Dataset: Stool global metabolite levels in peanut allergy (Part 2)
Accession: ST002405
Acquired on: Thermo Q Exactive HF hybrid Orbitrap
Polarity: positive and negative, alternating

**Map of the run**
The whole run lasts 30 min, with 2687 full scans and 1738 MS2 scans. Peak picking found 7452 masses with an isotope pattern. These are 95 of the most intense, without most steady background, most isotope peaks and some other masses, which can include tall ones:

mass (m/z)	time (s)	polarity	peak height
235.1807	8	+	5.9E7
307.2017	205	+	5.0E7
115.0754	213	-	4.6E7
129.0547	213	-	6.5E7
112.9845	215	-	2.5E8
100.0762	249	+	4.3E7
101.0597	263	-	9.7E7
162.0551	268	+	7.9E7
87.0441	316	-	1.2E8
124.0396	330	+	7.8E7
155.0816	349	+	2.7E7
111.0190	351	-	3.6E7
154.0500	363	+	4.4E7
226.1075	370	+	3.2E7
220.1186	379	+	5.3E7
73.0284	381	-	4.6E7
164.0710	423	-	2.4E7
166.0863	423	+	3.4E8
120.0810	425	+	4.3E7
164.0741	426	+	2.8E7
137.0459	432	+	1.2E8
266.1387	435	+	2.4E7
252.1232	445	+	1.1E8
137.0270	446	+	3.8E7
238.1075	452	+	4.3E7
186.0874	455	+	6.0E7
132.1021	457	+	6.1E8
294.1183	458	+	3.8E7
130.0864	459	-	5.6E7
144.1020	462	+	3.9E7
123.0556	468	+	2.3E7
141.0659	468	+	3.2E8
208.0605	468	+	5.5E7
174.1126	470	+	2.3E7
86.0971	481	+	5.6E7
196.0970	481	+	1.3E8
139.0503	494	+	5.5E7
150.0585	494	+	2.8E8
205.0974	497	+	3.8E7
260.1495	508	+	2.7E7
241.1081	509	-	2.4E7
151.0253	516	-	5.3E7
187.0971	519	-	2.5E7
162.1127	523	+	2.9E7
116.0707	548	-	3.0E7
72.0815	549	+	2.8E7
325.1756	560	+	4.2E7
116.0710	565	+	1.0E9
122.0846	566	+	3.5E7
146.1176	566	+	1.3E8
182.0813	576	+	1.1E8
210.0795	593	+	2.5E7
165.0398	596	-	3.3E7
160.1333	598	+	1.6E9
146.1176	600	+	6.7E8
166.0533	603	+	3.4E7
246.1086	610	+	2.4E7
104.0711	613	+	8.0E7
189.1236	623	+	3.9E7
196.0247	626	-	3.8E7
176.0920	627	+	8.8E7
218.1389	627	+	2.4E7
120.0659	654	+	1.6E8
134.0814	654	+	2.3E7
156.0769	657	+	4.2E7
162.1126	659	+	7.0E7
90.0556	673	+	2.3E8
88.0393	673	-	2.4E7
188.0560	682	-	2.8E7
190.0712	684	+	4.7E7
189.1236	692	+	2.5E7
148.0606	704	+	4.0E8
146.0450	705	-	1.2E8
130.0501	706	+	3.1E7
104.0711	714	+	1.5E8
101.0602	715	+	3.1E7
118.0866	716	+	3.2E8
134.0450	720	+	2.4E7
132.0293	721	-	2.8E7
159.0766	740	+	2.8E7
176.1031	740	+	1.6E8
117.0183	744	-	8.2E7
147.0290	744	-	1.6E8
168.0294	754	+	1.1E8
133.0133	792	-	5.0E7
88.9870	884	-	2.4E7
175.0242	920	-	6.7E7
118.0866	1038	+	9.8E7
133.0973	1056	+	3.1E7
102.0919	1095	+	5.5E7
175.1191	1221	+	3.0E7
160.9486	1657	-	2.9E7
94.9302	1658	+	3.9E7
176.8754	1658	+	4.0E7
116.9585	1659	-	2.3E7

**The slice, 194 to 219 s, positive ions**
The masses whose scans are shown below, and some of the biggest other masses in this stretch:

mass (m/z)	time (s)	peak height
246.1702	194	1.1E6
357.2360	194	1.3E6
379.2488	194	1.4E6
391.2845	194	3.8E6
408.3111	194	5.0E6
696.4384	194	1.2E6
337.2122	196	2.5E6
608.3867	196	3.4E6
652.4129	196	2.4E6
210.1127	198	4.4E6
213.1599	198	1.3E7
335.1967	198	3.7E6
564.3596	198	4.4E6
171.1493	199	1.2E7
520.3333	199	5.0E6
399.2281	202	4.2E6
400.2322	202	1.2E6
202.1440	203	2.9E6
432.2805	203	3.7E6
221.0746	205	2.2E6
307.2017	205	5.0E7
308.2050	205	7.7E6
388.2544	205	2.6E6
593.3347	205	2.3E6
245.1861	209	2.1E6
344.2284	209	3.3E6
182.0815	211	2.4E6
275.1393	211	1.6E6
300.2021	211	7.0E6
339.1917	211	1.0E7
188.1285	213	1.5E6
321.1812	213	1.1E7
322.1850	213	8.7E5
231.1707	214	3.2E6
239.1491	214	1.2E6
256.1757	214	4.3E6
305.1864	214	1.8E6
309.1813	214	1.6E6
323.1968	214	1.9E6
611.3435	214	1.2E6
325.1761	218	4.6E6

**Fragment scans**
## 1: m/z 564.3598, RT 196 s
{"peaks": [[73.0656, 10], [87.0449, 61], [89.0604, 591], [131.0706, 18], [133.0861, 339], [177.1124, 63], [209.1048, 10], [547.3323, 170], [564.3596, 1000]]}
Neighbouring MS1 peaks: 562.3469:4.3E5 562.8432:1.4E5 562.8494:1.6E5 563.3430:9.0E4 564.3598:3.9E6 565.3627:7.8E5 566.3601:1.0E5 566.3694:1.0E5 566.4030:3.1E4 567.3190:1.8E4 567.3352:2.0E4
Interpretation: dodecaethylene glycol, C24H50O13, [M+NH4]+, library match (level 2). SMILES OCCOCCOCCOCCOCCOCCOCCOCCOCCOCCOCCOCCO. Belongs to Organic oxygen compounds > Organooxygen compounds.
Fragment ions:
  564.3596 precursor
  547.3323 C24H51O13+
  177.1124 C8H17O4+ (piece *CCOCCOCCOCCO)
  133.0861 C6H13O3+ (piece *CCOCCOCCO)
  131.0706 C6H11O3+
  89.0604 C4H9O2+ (piece *CCOCCO)
  87.0449 C4H7O2+
  73.0656 C4H9O+

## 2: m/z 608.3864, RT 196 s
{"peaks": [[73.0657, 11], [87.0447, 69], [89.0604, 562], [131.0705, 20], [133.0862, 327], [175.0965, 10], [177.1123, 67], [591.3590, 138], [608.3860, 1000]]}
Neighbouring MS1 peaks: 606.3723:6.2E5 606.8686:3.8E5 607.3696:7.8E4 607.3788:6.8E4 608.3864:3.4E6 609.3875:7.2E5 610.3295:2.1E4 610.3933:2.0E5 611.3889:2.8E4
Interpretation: Level 3: C26H54O14 | [M+NH4]+ | HO-PEG13-OH or isomer | OCCOCCOCCOCCOCCOCCOCCOCCOCCOCCOCCOCCOCCO.
Fragment ions:
  608.3860 precursor
  177.1123 C8H17O4+
  133.0862 C6H13O3+
  89.0604 C4H9O2+
  87.0447 C4H7O2+
  73.0657 C4H9O+

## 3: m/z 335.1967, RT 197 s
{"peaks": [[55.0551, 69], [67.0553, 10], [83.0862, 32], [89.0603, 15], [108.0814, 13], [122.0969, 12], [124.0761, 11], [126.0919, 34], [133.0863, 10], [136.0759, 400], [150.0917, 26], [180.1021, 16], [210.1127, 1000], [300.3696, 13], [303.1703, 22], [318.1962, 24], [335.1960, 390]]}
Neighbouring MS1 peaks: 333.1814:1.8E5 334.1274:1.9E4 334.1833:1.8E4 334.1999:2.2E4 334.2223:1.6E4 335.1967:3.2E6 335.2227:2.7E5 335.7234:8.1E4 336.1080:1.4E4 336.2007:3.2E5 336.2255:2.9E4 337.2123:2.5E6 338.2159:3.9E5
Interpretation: Tentative composition C18H27N2O4+.
Fragment ions:
  335.1960 precursor
  210.1127 C11H16NO3+
  136.0759 C8H10NO+
  55.0551 C4H7+

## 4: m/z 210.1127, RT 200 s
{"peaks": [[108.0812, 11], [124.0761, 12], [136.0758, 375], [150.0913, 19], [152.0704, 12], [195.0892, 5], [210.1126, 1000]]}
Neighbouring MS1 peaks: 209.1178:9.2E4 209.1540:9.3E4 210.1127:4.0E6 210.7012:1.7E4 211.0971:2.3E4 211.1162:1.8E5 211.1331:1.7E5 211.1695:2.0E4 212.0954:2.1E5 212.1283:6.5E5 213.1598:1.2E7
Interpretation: Elutes with scan 3, whose fragments include this mass, so it may be a piece formed before the scan. Going by this scan only: Ion formula C11H16NO3+; adduct and structure open.
Fragment ions:
  210.1126 precursor
  150.0913 C9H12NO+
  136.0758 C8H10NO+

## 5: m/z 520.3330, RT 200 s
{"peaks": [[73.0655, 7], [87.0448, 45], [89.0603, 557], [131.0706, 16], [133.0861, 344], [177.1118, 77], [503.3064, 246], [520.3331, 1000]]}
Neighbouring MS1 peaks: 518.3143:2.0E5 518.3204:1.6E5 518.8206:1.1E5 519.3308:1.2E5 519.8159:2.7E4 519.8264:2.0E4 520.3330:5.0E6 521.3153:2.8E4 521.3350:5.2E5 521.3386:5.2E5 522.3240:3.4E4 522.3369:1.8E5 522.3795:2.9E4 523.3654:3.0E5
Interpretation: [M+NH4]+, C22H46O12, OCCOCCOCCOCCOCCOCCOCCOCCOCCOCCOCCO, undecaethylene glycol [level 2]. Compound class: Organic oxygen compounds > Organooxygen compounds.
Fragment ions:
  520.3331 precursor
  503.3064 C22H47O12+
  177.1118 C8H17O4+ (piece *CCOCCOCCOCCO)
  133.0861 C6H13O3+ (piece *CCOCCOCCO)
  131.0706 C6H11O3+
  89.0603 C4H9O2+ (piece *CCOCCO)
  87.0448 C4H7O2+
  73.0655 C4H9O+

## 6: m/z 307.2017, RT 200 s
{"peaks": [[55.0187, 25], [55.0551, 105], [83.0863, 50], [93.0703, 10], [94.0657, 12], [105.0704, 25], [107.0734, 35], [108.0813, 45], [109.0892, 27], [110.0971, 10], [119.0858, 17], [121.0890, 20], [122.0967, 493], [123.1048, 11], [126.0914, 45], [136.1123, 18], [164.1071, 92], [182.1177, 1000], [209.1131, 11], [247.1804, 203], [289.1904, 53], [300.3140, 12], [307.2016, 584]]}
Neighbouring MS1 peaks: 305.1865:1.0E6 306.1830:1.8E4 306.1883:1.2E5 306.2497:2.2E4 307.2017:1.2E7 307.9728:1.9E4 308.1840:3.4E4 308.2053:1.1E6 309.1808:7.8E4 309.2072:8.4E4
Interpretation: Tentative composition C17H27N2O3+.
Fragment ions:
  307.2016 precursor
  289.1904 C17H25N2O2+
  247.1804 C15H23N2O+
  182.1177 C10H16NO2+
  164.1071 C10H14NO+
  126.0914 C7H12NO+
  122.0967 C8H12N+
  108.0813 C7H10N+
  83.0863 C6H11+
  55.0551 C4H7+

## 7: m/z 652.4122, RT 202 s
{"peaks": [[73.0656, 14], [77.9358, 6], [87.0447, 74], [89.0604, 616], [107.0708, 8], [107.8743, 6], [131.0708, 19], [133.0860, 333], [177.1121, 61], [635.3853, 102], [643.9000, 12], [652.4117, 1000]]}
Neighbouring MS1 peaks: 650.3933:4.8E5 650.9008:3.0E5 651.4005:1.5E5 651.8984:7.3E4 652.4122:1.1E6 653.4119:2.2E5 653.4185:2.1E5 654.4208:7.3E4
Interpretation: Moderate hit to HO-PEG14-OH, OCCOCCOCCOCCOCCOCCOCCOCCOCCOCCOCCOCCOCCOCCO; C28H58O15 as [M+NH4]+. The formula is firmer than the structure.
Fragment ions:
  652.4117 precursor
  635.3853 C28H59O15+
  177.1121 C8H17O4+
  133.0860 C6H13O3+
  131.0708 C6H11O3+
  89.0604 C4H9O2+
  87.0447 C4H7O2+
  73.0656 C4H9O+

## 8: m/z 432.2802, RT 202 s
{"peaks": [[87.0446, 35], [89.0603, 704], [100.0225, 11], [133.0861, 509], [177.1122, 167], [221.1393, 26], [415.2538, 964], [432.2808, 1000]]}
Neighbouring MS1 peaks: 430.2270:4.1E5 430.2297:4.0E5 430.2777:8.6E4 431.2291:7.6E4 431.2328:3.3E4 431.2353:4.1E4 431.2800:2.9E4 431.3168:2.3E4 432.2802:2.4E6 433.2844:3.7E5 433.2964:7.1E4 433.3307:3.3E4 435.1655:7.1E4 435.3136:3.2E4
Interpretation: Likely Nonaethylene glycol, OCCOCCOCCOCCOCCOCCOCCOCCOCCO (C18H38O10, [M+NH4]+). Class: Organooxygen compounds.
Structure candidates for C18H38O10 [M+NH4]+, most likely first:
  Nonaethylene glycol, OCCOCCOCCOCCOCCOCCOCCOCCOCCO: 86%
  none of these: 14%
Fragment ions:
  432.2808 precursor
  415.2538 C18H39O10+
  177.1122 C8H17O4+ (piece *CCOCCOCCOCCO)
  133.0861 C6H13O3+ (piece *CCOCCOCCO)
  89.0603 C4H9O2+ (piece *CCOCCO)

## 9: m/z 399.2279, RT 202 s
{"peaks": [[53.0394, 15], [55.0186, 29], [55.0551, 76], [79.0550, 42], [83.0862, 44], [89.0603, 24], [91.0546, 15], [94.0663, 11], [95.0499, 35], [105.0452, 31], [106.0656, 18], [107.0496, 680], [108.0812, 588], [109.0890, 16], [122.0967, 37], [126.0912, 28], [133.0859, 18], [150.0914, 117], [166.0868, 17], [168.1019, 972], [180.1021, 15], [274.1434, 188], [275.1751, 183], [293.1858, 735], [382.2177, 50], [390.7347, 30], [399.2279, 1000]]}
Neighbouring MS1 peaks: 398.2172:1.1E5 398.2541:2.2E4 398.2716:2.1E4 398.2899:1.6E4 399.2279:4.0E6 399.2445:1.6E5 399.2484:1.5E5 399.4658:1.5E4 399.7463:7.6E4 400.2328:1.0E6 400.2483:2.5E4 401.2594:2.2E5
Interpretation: C23H31N2O4+; most likely C23H30N2O4 as [M+H]+. No structure assigned.
Fragment ions:
  399.2279 precursor
  293.1858 C16H25N2O3+
  275.1751 C16H23N2O2+
  274.1434 C16H20NO3+
  168.1019 C9H14NO2+
  150.0914 C9H12NO+
  108.0812 C7H10N+
  107.0496 C7H7O+
  83.0862 C6H11+
  79.0550 C6H7+
  55.0551 C4H7+

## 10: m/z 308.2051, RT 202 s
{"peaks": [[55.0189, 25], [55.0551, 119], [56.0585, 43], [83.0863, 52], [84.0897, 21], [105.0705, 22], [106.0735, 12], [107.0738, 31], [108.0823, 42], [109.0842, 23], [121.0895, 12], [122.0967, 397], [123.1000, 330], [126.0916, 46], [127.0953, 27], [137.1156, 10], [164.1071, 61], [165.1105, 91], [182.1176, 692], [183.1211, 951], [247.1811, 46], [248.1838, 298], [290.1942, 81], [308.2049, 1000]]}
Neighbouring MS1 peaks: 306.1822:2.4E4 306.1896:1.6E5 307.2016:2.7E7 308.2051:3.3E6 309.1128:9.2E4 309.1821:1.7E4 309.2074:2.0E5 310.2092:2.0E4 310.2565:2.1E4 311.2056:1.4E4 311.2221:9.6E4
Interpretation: Mass differences fit C2H4O2 to 248.1838. Low-mass fragments fit 122.0967 C8H12N+, 83.0863 C6H11+, 55.0551 C4H7+.

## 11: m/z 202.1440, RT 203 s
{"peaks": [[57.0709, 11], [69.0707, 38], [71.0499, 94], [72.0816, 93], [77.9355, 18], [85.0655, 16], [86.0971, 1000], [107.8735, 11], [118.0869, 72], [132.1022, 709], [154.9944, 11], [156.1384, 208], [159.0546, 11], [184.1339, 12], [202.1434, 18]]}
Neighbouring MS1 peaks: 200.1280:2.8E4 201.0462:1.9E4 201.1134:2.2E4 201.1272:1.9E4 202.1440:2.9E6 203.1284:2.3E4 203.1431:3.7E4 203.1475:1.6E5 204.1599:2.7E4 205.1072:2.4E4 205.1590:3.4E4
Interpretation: C10H20NO3+; most likely C10H19NO3 as [M+H]+. No structure assigned. Class: Carboxylic acids and derivatives.
Fragment ions:
  202.1434 precursor
  156.1384 C9H18NO+
  132.1022 C6H14NO2+
  118.0869 C5H12NO2+
  86.0971 C5H12N+
  72.0816 C4H10N+
  71.0499 C4H7O+

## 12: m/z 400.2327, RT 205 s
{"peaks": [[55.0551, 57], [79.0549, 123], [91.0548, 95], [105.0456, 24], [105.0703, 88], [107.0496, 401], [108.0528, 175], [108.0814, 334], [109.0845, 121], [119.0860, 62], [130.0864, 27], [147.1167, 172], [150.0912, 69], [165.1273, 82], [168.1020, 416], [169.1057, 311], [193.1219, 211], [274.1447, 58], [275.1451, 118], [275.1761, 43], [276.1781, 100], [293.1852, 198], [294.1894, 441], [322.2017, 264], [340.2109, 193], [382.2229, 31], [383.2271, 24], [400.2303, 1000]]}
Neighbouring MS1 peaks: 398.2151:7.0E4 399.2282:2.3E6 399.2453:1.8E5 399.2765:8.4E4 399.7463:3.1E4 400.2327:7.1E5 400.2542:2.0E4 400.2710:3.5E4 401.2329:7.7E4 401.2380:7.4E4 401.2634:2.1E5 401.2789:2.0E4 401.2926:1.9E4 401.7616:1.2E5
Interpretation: Tentative composition C23H31N2O4+. What was isolated is the M+1 isotope of that ion.

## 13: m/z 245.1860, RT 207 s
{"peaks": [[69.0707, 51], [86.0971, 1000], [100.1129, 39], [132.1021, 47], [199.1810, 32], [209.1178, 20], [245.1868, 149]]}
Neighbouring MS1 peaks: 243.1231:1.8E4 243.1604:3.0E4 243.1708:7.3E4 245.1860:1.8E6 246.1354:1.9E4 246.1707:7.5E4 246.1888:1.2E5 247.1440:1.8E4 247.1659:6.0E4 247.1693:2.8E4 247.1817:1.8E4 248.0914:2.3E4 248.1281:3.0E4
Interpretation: C12H25N2O3+; most likely C12H24N2O3 as [M+H]+. No structure assigned. Class: Carboxylic acids and derivatives.
Structure candidates for C12H24N2O3 [M+H]+, most likely first:
  Isoleucylisoleucine, CCC(C)C(N)C(=O)NC(C(=O)O)C(C)CC: 6%
  Leucylleucine, CC(C)CC(N)C(=O)NC(CC(C)C)C(=O)O: 5%
  H-Leu-Ile-OH, CCC(C)C(NC(=O)C(N)CC(C)C)C(=O)O: 5%
  H-Ile-Leu-OH, CCC(C)C(N)C(=O)NC(CC(C)C)C(=O)O: 4%
  none of these: 80%
Fragment ions:
  245.1868 precursor
  132.1021 C6H14NO2+
  86.0971 C5H12N+
  69.0707 C5H9+

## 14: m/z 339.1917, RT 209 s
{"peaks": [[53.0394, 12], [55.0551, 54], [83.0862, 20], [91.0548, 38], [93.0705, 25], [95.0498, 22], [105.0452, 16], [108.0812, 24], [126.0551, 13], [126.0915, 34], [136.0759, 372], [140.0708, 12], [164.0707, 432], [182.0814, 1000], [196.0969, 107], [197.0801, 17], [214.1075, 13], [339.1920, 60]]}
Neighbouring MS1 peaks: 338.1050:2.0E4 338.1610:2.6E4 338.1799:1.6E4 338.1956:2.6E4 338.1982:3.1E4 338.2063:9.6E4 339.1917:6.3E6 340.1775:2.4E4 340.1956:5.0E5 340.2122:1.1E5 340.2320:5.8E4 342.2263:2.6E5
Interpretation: Ion formula C17H27N2O5+; adduct and structure open. Another ion of the same compound would help confirm this.
Fragment ions:
  339.1920 precursor
  196.0969 C10H14NO3+
  182.0814 C9H12NO3+
  164.0707 C9H10NO2+
  136.0759 C8H10NO+
  55.0551 C4H7+

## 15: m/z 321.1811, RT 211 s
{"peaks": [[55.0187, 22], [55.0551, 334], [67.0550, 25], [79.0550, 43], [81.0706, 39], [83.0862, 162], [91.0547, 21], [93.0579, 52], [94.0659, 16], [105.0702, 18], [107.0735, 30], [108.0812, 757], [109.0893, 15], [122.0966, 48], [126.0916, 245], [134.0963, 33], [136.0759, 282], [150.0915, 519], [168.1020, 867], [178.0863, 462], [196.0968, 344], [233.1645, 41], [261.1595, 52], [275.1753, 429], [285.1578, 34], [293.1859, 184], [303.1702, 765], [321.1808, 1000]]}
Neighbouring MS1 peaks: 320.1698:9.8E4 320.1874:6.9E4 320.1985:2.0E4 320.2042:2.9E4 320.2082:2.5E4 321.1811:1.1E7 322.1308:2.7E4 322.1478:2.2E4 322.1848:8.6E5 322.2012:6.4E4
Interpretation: C17H25N2O4+; most likely C17H24N2O4 as [M+H]+. No structure assigned.
Fragment ions:
  321.1808 precursor
  303.1702 C17H23N2O3+
  293.1859 C16H25N2O3+
  275.1753 C16H23N2O2+
  261.1595 C15H21N2O2+
  233.1645 C14H21N2O+
  196.0968 C10H14NO3+
  178.0863 C10H12NO2+
  168.1020 C9H14NO2+
  150.0915 C9H12NO+
  136.0759 C8H10NO+
  126.0916 C7H12NO+
  122.0966 C8H12N+
  108.0812 C7H10N+
  83.0862 C6H11+
  81.0706 C6H9+
  79.0550 C6H7+
  55.0551 C4H7+

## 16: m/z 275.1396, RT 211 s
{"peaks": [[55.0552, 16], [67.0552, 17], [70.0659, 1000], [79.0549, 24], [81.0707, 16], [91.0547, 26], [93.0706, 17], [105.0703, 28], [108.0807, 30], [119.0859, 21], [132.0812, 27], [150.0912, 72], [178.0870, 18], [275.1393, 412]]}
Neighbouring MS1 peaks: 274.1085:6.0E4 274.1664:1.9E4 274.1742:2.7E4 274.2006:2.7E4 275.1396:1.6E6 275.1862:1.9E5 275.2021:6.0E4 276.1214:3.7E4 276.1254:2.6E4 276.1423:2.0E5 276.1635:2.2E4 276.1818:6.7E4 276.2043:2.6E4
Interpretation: C15H19N2O3+; most likely C15H18N2O3 as [M+H]+. No structure assigned.
Fragment ions:
  275.1393 precursor
  150.0912 C9H12NO+
  70.0659 C4H8N+

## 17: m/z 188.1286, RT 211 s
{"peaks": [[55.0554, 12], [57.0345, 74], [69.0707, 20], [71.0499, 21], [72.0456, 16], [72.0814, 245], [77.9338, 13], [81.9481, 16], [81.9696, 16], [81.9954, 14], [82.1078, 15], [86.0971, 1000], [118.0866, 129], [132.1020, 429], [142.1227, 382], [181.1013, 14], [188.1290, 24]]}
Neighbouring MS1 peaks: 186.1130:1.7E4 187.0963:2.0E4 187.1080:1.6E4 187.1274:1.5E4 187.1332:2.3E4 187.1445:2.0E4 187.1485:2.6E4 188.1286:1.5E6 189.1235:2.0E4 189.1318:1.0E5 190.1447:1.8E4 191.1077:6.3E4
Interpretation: C9H18NO3+; most likely C9H17NO3 as [M+H]+. No structure assigned. Class: Carboxylic acids and derivatives.
Fragment ions:
  188.1290 precursor
  142.1227 C8H16NO+
  132.1020 C6H14NO2+
  118.0866 C5H12NO2+
  86.0971 C5H12N+
  72.0814 C4H10N+
  57.0345 C3H5O+

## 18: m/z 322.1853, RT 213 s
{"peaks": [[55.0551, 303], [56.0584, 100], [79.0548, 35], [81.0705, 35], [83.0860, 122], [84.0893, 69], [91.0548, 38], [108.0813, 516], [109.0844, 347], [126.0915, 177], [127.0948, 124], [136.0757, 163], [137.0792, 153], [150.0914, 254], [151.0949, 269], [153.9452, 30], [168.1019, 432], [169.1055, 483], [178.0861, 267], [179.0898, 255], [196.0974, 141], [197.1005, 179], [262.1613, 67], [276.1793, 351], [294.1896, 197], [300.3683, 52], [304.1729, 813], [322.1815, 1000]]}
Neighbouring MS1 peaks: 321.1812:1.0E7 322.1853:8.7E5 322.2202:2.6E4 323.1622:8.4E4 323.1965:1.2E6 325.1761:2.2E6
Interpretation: Mass differences fit CO to 294.1896, CH2O2 to 276.1793. Low-mass fragments fit 108.0813 C7H10N+, 83.0860 C6H11+, 55.0551 C4H7+.

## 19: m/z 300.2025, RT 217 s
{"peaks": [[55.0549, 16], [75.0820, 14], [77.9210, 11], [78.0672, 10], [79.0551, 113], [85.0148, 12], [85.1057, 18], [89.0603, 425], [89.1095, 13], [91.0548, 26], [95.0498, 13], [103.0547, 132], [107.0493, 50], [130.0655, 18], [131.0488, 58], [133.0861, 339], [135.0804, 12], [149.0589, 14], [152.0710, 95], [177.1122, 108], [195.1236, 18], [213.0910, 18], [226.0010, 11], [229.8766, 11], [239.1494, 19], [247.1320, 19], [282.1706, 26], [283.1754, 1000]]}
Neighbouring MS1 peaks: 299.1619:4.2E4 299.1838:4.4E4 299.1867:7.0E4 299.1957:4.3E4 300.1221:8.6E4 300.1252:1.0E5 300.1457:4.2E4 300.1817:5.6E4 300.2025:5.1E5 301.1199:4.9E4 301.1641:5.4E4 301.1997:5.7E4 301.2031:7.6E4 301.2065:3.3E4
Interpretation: Tentatively Hexaethylene glycol, OCCOCCOCCOCCOCCOCCO (C12H26O7, [M+NH4]+).
Structure candidates for C12H26O7 [M+NH4]+, most likely first:
  Hexaethylene glycol, OCCOCCOCCOCCOCCOCCO: 56%
  none of these: 44%
Fragment ions:
  283.1754 C12H27O7+
  152.0710 C8H10NO2+
  133.0861 C6H13O3+
  131.0488 C9H7O+
  107.0493 C7H7O+
  103.0547 C8H7+
  89.0603 C4H9O2+
  79.0551 C6H7+

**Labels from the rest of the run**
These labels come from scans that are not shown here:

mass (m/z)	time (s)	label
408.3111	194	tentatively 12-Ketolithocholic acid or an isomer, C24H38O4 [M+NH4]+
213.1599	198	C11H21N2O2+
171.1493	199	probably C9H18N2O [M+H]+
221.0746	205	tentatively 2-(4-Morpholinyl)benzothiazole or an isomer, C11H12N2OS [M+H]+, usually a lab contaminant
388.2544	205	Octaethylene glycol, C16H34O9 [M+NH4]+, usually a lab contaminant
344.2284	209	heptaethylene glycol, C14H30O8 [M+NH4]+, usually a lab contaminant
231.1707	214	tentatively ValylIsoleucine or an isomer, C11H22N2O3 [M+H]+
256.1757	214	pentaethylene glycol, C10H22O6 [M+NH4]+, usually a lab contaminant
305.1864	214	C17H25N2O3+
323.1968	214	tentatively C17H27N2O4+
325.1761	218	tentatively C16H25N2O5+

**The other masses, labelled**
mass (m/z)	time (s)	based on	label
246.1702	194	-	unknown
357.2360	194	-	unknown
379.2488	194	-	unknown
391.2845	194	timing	probably [M+H]+ of the molecule that gives 408.3111 (tentatively 12-Ketolithocholic acid or an isomer)
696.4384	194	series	likely a PEG-type polymer or detergent, one of a series with steps of C2H4O
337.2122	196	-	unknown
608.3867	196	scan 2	tentatively HO-PEG13-OH or an isomer, C26H54O14 [M+NH4]+, usually a lab contaminant
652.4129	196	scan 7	tentatively HO-PEG14-OH or an isomer, C28H58O15 [M+NH4]+, usually a lab contaminant
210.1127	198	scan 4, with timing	C11H16NO3+, probably an in-source fragment of the molecule that gives 335.1967 (tentatively C18H27N2O4+)
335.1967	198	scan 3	tentatively C18H27N2O4+
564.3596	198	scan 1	putatively dodecaethylene glycol, C24H50O13 [M+NH4]+, usually a lab contaminant
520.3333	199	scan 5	putatively undecaethylene glycol, C22H46O12 [M+NH4]+, usually a lab contaminant
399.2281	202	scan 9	probably C23H30N2O4 [M+H]+
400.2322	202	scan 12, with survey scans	probably an isotope peak of 399.2281
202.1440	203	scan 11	probably C10H19NO3 [M+H]+
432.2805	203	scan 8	likely Nonaethylene glycol, C18H38O10 [M+NH4]+, usually a lab contaminant
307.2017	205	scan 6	tentatively C17H27N2O3+
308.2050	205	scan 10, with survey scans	probably an isotope peak of 307.2017
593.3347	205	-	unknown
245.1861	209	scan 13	probably C12H24N2O3 [M+H]+
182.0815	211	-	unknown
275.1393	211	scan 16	probably C15H18N2O3 [M+H]+
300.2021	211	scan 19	tentatively Hexaethylene glycol, C12H26O7 [M+NH4]+, usually a lab contaminant
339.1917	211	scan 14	probably C17H27N2O5+
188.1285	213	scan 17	probably C9H17NO3 [M+H]+
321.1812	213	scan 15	probably C17H24N2O4 [M+H]+
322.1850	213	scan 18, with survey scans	probably an isotope peak of 321.1812
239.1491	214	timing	probably [M+H]+ of the molecule that gives 256.1757 (pentaethylene glycol), usually a lab contaminant
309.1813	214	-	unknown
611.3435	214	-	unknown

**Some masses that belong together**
- At 194 s, 2 masses probably come from one molecule, tentatively 12-Ketolithocholic acid or an isomer (C24H38O4): 408.3111 [M+NH4]+ and 391.2845 [M+H]+.
- At 214 s, 2 masses probably come from one molecule, pentaethylene glycol (C10H22O6), usually a lab contaminant: 256.1757 [M+NH4]+ and 239.1491 [M+H]+.